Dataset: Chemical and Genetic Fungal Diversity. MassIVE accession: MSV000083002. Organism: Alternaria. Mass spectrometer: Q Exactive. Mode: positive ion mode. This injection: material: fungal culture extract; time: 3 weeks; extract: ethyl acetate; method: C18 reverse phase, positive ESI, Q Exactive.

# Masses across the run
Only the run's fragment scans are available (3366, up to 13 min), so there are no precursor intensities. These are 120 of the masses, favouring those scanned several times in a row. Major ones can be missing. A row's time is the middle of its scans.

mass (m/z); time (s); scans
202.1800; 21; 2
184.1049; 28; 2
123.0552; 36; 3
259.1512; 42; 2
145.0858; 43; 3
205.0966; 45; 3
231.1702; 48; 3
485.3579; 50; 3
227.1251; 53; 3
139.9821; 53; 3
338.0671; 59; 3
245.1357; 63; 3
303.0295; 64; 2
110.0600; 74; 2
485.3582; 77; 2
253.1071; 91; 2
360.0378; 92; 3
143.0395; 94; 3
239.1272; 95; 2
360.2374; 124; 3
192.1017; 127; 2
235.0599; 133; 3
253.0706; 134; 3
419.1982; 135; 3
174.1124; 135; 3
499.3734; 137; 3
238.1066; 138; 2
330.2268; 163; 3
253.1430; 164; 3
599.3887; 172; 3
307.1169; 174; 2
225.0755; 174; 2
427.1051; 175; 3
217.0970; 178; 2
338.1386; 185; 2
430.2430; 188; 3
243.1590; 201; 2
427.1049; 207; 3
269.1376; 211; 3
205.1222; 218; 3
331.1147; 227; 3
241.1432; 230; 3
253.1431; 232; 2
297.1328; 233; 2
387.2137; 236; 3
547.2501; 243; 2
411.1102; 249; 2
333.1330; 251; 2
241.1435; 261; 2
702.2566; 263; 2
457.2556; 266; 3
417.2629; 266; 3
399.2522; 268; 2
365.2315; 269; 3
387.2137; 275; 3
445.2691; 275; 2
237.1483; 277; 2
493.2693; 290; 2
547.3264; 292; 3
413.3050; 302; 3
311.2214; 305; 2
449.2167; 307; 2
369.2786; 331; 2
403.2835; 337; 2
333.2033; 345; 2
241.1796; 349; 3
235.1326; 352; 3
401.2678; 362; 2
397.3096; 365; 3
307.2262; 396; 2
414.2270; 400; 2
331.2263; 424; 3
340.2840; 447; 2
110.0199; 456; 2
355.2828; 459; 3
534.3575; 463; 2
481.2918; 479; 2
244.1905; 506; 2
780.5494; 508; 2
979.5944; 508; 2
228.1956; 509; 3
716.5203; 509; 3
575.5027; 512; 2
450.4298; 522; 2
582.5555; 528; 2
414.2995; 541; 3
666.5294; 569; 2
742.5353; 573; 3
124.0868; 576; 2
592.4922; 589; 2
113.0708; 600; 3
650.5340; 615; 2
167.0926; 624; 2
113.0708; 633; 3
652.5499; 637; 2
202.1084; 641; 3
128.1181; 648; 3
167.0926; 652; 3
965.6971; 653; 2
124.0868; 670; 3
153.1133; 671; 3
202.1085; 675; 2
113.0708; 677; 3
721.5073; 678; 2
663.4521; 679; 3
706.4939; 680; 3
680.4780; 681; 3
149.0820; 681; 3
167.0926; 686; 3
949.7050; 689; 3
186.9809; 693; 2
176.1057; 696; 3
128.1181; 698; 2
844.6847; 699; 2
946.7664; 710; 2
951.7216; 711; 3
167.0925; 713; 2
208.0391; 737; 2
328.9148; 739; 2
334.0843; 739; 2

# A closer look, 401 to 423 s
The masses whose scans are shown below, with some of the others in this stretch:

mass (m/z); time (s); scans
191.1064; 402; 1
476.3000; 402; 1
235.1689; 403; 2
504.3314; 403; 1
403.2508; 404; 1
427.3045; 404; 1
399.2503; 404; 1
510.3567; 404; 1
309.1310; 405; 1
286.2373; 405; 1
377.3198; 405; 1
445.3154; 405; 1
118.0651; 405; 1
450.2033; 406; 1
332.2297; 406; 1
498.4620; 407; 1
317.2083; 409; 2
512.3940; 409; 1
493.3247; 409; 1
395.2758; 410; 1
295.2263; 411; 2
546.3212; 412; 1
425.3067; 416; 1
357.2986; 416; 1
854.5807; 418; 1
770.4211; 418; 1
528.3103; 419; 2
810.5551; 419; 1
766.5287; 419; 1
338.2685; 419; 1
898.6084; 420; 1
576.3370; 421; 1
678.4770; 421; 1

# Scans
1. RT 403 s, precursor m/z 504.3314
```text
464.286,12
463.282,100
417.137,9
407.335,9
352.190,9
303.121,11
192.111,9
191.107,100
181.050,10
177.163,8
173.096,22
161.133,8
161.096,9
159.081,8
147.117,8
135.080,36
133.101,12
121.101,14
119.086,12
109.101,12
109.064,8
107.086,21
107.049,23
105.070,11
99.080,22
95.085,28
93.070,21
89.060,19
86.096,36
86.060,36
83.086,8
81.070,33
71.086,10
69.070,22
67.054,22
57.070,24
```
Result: Ion formula probably C29H46NO6+. Confidence 0.78.
Peak formulas, by exact mass: 191.107: C12H15O2+ | 181.050: C9H9O4+ | 177.163: C13H21+ | 173.096: C12H13O+ | 161.133: C12H17+ | 161.096: C11H13O+ | 159.081: C11H11O+ | 147.117: C11H15+ | 135.080: C9H11O+ | 133.101: C10H13+ | 119.086: C9H11+ | 109.101: C8H13+ | 109.064: C7H9O+ | 107.086: C8H11+ | 107.049: C7H7O+ | 105.070: C8H9+ | 99.080: C6H11O+ | 95.085: C7H11+ | 93.070: C7H9+ | 86.096: C5H12N+ | 86.060: C4H8NO+ | 83.086: C6H11+ | 81.070: C6H9+ | 71.086: C5H11+ | 69.070: C5H9+ | 67.054: C5H7+ | 57.070: C4H9+

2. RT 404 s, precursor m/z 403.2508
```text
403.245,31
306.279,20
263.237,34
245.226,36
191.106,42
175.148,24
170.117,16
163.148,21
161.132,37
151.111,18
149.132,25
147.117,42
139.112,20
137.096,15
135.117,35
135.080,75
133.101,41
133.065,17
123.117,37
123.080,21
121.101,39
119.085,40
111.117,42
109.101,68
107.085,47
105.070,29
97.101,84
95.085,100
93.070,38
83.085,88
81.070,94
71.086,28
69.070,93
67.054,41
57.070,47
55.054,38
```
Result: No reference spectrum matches. Formula: undetermined. Fragments with one fitting formula: 170.117 C9H16NO2+, 163.148 C12H19+, 161.132 C12H17+, 151.111 C10H15O+, 149.132 C11H17+, 147.117 C11H15+, 139.112 C9H15O+, 137.096 C9H13O+, 135.117 C10H15+, 135.080 C9H11O+, 133.101 C10H13+, 123.117 C9H15+, 123.080 C8H11O+, 119.085 C9H11+, 111.117 C8H15+, 109.101 C8H13+, 107.085 C8H11+, 105.070 C8H9+, 97.101 C7H13+, 95.085 C7H11+, 93.070 C7H9+, 83.085 C6H11+, 81.070 C6H9+, 71.086 C5H11+, 69.070 C5H9+, 67.054 C5H7+, 57.070 C4H9+, 55.054 C4H7+.

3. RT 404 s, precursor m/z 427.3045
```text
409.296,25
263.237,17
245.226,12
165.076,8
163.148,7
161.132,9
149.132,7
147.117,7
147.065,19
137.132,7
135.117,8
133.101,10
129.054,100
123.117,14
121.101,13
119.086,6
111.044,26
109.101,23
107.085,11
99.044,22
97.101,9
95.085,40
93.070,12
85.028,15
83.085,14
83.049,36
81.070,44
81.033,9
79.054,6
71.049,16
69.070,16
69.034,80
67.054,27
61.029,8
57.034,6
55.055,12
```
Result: Composition C24H43O6+; not identified further. Confidence 0.96.
Ranked candidates: CCCCCC=CCC=CCCCCCCCC(=O)OC(CO)C1OCC(O)C1O as [M+H]+, p=0.09 | CCCCCCC(O)CC=CCCCCCCCC(=O)OC(CO)C1OCC(O)C1O as [M+H-H2O]+, p=0.04 | something else, p=0.87
Peak formulas, by exact mass: 263.237: C18H31O+ | 245.226: C18H29+ | 165.076: C6H13O5+ | 163.148: C12H19+ | 161.132: C12H17+ | 149.132: C11H17+ | 147.117: C11H15+ | 147.065: C6H11O4+ | 137.132: C10H17+ | 135.117: C10H15+ | 133.101: C10H13+ | 129.054: C6H9O3+ | 123.117: C9H15+ | 119.086: C9H11+ | 111.044: C6H7O2+ | 109.101: C8H13+ | 107.085: C8H11+ | 99.044: C5H7O2+ | 97.101: C7H13+ | 95.085: C7H11+ | 93.070: C7H9+ | 85.028: C4H5O2+ | 83.085: C6H11+ | 83.049: C5H7O+ | 81.070: C6H9+ | 81.033: C5H5O+ | 79.054: C6H7+ | 71.049: C4H7O+ | 69.070: C5H9+ | 69.034: C4H5O+ | 67.054: C5H7+ | 61.029: C2H5O2+ | 57.034: C3H5O+ | 55.055: C4H7+

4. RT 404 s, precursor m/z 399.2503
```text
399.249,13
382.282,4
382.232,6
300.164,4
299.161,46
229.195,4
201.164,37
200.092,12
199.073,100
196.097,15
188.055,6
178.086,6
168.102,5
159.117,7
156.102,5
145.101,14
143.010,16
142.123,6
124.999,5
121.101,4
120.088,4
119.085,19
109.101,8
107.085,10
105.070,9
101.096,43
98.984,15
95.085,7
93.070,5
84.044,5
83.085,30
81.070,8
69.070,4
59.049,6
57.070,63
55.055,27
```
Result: C18H39O7P, seen as [M+H]+; assigned to Tri(butoxyethyl)phosphate, CCCCOCCOP(=O)(OCCOCCCC)OCCOCCCC. Confidence 0.91.
Ranked candidates for C18H39O7P [M+H]+: Tri(butoxyethyl)phosphate, CCCCOCCOP(=O)(OCCOCCCC)OCCOCCCC, p=0.91 | something else, p=0.09
Peak formulas, by exact mass: 399.249: C18H40O7P+ (precursor) | 299.161: C12H28O6P+ (*OP(=O)(OCCOCCCC)OCCOCCCC) | 229.195: C17H25+ | 201.164: C15H21+ | 199.073: C6H16O5P+ | 159.117: C12H15+ | 145.101: C11H13+ | 143.010: C2H8O5P+ | 124.999: C2H6O4P+ | 119.085: C9H11+ | 109.101: C8H13+ | 107.085: C8H11+ | 105.070: C8H9+ | 101.096: C6H13O+ (*CCOCCCC) | 98.984: H4O4P+ | 95.085: C7H11+ | 93.070: C7H9+ | 83.085: C6H11+ | 81.070: C6H9+ | 69.070: C5H9+ | 59.049: C3H7O+ | 57.070: C4H9+ (*CCCC) | 55.055: C4H7+

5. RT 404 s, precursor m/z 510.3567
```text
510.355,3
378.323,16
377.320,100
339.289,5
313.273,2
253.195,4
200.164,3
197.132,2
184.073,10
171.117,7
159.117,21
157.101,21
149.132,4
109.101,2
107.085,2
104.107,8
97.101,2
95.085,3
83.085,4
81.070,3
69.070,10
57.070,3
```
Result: Ion formula probably C32H48NO4+. Confidence 0.88.
Peak formulas, by exact mass: 510.355: C32H48NO4+ (precursor) | 377.320: C28H41+ | 339.289: C21H39O3+ | 171.117: C13H15+ | 159.117: C12H15+ | 157.101: C12H13+ | 104.107: C5H14NO+ | 69.070: C5H9+

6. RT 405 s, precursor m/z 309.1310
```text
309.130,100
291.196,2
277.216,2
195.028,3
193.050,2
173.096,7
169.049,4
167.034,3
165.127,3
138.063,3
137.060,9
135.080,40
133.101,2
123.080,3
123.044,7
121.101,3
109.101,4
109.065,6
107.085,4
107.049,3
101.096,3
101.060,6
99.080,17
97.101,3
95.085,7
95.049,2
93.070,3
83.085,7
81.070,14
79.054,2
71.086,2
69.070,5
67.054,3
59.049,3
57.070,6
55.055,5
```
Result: Ion formula probably C14H22NaO6+. This scan alone may not settle the call. Confidence 0.68.
Peak formulas, by exact mass: 309.130: C14H22NaO6+ (precursor) | 173.096: C12H13O+ | 169.049: C8H9O4+ | 167.034: C8H7O4+ | 165.127: C11H17O+ | 137.060: C8H9O2+ | 135.080: C9H11O+ | 133.101: C10H13+ | 123.080: C8H11O+ | 123.044: C7H7O2+ | 109.101: C8H13+ | 109.065: C7H9O+ | 107.085: C8H11+ | 107.049: C7H7O+ | 101.096: C6H13O+ | 101.060: C5H9O2+ | 99.080: C6H11O+ | 97.101: C7H13+ | 95.085: C7H11+ | 95.049: C6H7O+ | 93.070: C7H9+ | 83.085: C6H11+ | 81.070: C6H9+ | 79.054: C6H7+ | 71.086: C5H11+ | 69.070: C5H9+ | 67.054: C5H7+ | 59.049: C3H7O+ | 57.070: C4H9+ | 55.055: C4H7+

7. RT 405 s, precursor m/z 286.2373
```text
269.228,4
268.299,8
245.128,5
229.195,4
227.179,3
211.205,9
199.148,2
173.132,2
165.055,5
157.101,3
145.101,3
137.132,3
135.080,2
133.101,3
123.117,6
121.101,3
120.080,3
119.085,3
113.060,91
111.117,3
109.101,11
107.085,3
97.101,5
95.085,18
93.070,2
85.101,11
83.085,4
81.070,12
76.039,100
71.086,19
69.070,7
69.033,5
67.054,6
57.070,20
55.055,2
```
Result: [M+H]+ of C16H31NO3. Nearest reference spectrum Gly-C14:0, CCCCCCCCCCCCCC(=O)NCC(=O)O; the fit is partial, so an isomer is as likely. Chain isomers are possible.
Peak formulas, by exact mass: 137.132: C10H17+ | 123.117: C9H15+ | 111.117: C8H15+ | 109.101: C8H13+ | 97.101: C7H13+ | 95.085: C7H11+ | 93.070: C7H9+ | 85.101: C6H13+ | 83.085: C6H11+ | 81.070: C6H9+ | 76.039: C2H6NO2+ | 71.086: C5H11+ | 69.070: C5H9+ | 67.054: C5H7+ | 57.070: C4H9+ | 55.055: C4H7+

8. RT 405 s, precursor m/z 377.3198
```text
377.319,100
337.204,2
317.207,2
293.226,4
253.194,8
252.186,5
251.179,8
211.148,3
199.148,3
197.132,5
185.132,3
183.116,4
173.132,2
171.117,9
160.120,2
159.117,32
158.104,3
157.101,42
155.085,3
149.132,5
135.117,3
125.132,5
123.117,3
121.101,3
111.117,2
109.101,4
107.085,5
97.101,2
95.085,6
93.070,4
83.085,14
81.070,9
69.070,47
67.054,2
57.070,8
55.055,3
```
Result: Composition C28H41+; not identified further. Confidence 0.99.
Ranked candidates for C28H44O2 [M+H-2H2O]+: CC1=C(C=CC2=CCCC3(C)C2CCC3C(C)C=CC(C)C(C)C)CC(O)CC1O, p=0.06 | CC(C)C(C)C=CC(C)C1CCC2C3=C(CCC21C)C1(C)CCC(O)CC1(O)C=C3 (in silico), p=0.05 | something else, p=0.89
Peak formulas, by exact mass: 377.319: C28H41+ (precursor) | 293.226: C22H29+ (loss of C6H12) | 253.194: C19H25+ | 252.186: C19H24+• | 251.179: C19H23+ | 211.148: C16H19+ | 199.148: C15H19+ | 197.132: C15H17+ | 185.132: C14H17+ | 183.116: C14H15+ | 173.132: C13H17+ | 171.117: C13H15+ | 159.117: C12H15+ | 157.101: C12H13+ | 155.085: C12H11+ | 149.132: C11H17+ | 135.117: C10H15+ | 125.132: C9H17+ | 123.117: C9H15+ | 111.117: C8H15+ | 109.101: C8H13+ | 107.085: C8H11+ | 97.101: C7H13+ | 95.085: C7H11+ | 93.070: C7H9+ | 83.085: C6H11+ | 81.070: C6H9+ | 69.070: C5H9+ | 67.054: C5H7+ | 57.070: C4H9+ | 55.055: C4H7+

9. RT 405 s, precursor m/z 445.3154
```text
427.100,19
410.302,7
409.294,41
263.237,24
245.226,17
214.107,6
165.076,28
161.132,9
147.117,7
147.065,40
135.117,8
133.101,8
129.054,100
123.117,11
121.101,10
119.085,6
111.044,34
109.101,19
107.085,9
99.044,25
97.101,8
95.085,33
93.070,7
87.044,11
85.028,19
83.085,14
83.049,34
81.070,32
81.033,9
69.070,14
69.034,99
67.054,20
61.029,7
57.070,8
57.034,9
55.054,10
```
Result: Tentatively the lipid FA 18:2 ester of mannitol (C24H44O7, [M+H]+). Confidence 0.51.
Peak formulas, by exact mass: 409.294: C24H41O5+ (loss of 2 H2O) | 263.237: C18H31O+ | 165.076: C6H13O5+ | 161.132: C12H17+ | 147.117: C11H15+ | 147.065: C6H11O4+ | 135.117: C10H15+ | 133.101: C10H13+ | 129.054: C6H9O3+ | 123.117: C9H15+ | 119.085: C9H11+ | 111.044: C6H7O2+ | 109.101: C8H13+ | 107.085: C8H11+ | 99.044: C5H7O2+ | 97.101: C7H13+ | 95.085: C7H11+ | 93.070: C7H9+ | 87.044: C4H7O2+ | 85.028: C4H5O2+ | 83.085: C6H11+ | 83.049: C5H7O+ | 81.070: C6H9+ | 81.033: C5H5O+ | 69.070: C5H9+ | 69.034: C4H5O+ | 67.054: C5H7+ | 61.029: C2H5O2+ | 57.070: C4H9+ | 57.034: C3H5O+ | 55.054: C4H7+

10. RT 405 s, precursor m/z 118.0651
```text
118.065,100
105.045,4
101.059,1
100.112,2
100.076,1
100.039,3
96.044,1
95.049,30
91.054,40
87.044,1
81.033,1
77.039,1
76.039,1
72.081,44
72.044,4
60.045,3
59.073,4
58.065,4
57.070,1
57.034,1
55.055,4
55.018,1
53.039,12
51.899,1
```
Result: Ion formula probably C8H8N+.

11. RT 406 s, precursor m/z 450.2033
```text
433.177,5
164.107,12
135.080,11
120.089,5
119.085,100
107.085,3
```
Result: Ion formula probably C25H33KNO4+. This ion alone may not settle the call. Confidence 0.60.
Peak formulas, by exact mass: 433.177: C25H30KO4+ (loss of NH3) | 164.107: C10H14NO+ | 135.080: C9H11O+ | 119.085: C9H11+

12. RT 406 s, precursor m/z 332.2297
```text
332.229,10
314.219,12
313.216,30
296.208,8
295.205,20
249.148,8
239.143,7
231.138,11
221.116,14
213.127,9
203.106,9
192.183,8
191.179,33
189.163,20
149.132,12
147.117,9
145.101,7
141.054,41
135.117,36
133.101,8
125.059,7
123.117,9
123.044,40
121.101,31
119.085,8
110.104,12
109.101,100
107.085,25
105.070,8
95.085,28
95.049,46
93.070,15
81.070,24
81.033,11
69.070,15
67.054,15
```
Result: Ion formula probably C21H31O3+. The selected precursor is its M+1 isotope peak. Confidence 0.83.

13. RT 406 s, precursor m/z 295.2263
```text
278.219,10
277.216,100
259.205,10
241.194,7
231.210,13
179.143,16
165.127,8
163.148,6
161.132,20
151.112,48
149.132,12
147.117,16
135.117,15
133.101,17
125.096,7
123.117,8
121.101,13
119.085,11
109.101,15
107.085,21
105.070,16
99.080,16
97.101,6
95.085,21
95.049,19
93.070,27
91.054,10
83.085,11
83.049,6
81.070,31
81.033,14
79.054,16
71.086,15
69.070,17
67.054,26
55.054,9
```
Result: Tentatively the lipid FA 18:3;O (C18H30O3, [M+H]+). Confidence 0.56.
Peak formulas, by exact mass: 277.216: C18H29O2+ (loss of H2O) | 259.205: C18H27O+ (loss of 2 H2O) | 241.194: C18H25+ (loss of 3 H2O) | 231.210: C17H27+ (loss of CH2O2 + H2O) | 179.143: C12H19O+ | 165.127: C11H17O+ | 163.148: C12H19+ | 161.132: C12H17+ | 151.112: C10H15O+ | 149.132: C11H17+ | 147.117: C11H15+ | 135.117: C10H15+ | 133.101: C10H13+ | 125.096: C8H13O+ | 123.117: C9H15+ | 119.085: C9H11+ | 109.101: C8H13+ | 107.085: C8H11+ | 105.070: C8H9+ | 99.080: C6H11O+ | 97.101: C7H13+ | 95.085: C7H11+ | 95.049: C6H7O+ | 93.070: C7H9+ | 91.054: C7H7+ | 83.085: C6H11+ | 83.049: C5H7O+ | 81.070: C6H9+ | 81.033: C5H5O+ | 79.054: C6H7+ | 71.086: C5H11+ | 69.070: C5H9+ | 67.054: C5H7+ | 55.054: C4H7+

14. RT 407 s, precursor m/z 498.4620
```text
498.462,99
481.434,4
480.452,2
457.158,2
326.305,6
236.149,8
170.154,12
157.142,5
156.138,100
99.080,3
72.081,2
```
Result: Ion C29H60N3O3+, likely [M+H]+ of C29H59N3O3; structure open. Confidence 0.73.
Peak formulas, by exact mass: 498.462: C29H60N3O3+ (precursor) | 326.305: C20H40NO2+ | 170.154: C10H20NO+ | 156.138: C9H18NO+

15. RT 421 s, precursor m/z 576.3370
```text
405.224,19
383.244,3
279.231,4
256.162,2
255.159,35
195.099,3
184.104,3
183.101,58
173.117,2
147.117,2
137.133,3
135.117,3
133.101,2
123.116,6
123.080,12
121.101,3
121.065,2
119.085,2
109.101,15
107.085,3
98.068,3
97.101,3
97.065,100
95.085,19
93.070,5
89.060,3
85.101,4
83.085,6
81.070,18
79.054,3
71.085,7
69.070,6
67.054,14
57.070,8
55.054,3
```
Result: Ion formula probably C28H50NO11+. Confidence 0.61.
Peak formulas, by exact mass: 279.231: C18H31O2+ | 255.159: C14H23O4+ | 183.101: C10H15O3+ | 123.116: C9H15+ | 123.080: C8H11O+ | 109.101: C8H13+ | 97.065: C6H9O+ | 95.085: C7H11+ | 93.070: C7H9+ | 85.101: C6H13+ | 83.085: C6H11+ | 81.070: C6H9+ | 71.085: C5H11+ | 69.070: C5H9+ | 67.054: C5H7+ | 57.070: C4H9+

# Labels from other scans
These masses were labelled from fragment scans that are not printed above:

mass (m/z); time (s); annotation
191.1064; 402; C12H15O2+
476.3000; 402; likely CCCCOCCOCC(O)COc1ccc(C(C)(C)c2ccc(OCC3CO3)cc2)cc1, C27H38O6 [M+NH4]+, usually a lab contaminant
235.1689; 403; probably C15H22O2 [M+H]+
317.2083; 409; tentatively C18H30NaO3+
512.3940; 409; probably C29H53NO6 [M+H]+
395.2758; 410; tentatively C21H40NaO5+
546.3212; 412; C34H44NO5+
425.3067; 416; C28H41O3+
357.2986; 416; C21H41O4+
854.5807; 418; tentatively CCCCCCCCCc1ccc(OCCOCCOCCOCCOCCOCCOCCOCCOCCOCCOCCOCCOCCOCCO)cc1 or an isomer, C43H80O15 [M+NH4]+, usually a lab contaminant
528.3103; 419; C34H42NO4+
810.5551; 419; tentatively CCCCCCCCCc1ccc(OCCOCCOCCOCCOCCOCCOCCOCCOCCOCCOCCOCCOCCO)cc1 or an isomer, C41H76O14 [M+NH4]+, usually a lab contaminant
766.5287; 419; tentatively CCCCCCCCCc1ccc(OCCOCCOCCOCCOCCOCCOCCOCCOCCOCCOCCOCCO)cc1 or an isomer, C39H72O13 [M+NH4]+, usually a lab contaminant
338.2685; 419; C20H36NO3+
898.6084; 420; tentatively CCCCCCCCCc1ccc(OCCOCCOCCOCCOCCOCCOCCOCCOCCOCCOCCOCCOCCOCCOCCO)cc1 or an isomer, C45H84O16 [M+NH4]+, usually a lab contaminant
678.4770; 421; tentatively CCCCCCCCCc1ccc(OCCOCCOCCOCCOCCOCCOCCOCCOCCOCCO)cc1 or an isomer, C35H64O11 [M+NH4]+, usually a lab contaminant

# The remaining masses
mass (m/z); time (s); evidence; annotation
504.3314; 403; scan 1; tentatively C29H46NO6+
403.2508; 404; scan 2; not assigned
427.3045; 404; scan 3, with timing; probably [M+H-H2O]+ of the molecule that gives 445.3154 (tentatively FA 18:2 ester of mannitol)
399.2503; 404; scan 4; Tri(butoxyethyl)phosphate, C18H39O7P [M+H]+, usually a lab contaminant
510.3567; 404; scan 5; tentatively C32H48NO4+
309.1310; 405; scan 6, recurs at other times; tentatively C14H22NaO6+ (perhaps background, or a peak's tail)
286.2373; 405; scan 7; tentatively Gly-C14:0 or an isomer, C16H31NO3 [M+H]+
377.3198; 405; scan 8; C28H41+
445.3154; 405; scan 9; tentatively FA 18:2 ester of mannitol, C24H44O7 [M+H]+
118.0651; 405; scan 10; tentatively C8H8N+
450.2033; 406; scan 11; tentatively C25H33KNO4+
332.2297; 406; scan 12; perhaps an isotope peak of C21H31O3+
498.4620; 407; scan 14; probably C29H59N3O3 [M+H]+
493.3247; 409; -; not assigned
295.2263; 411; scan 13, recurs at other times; tentatively FA 18:3;O, C18H30O3 [M+H]+ (perhaps background, or a peak's tail)
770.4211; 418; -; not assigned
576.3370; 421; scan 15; tentatively C28H50NO11+

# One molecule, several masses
- At 405 s, 2 masses probably come from one molecule, tentatively FA 18:2 ester of mannitol (C24H44O7): 445.3154 [M+H]+ and 427.3045 [M+H-H2O]+.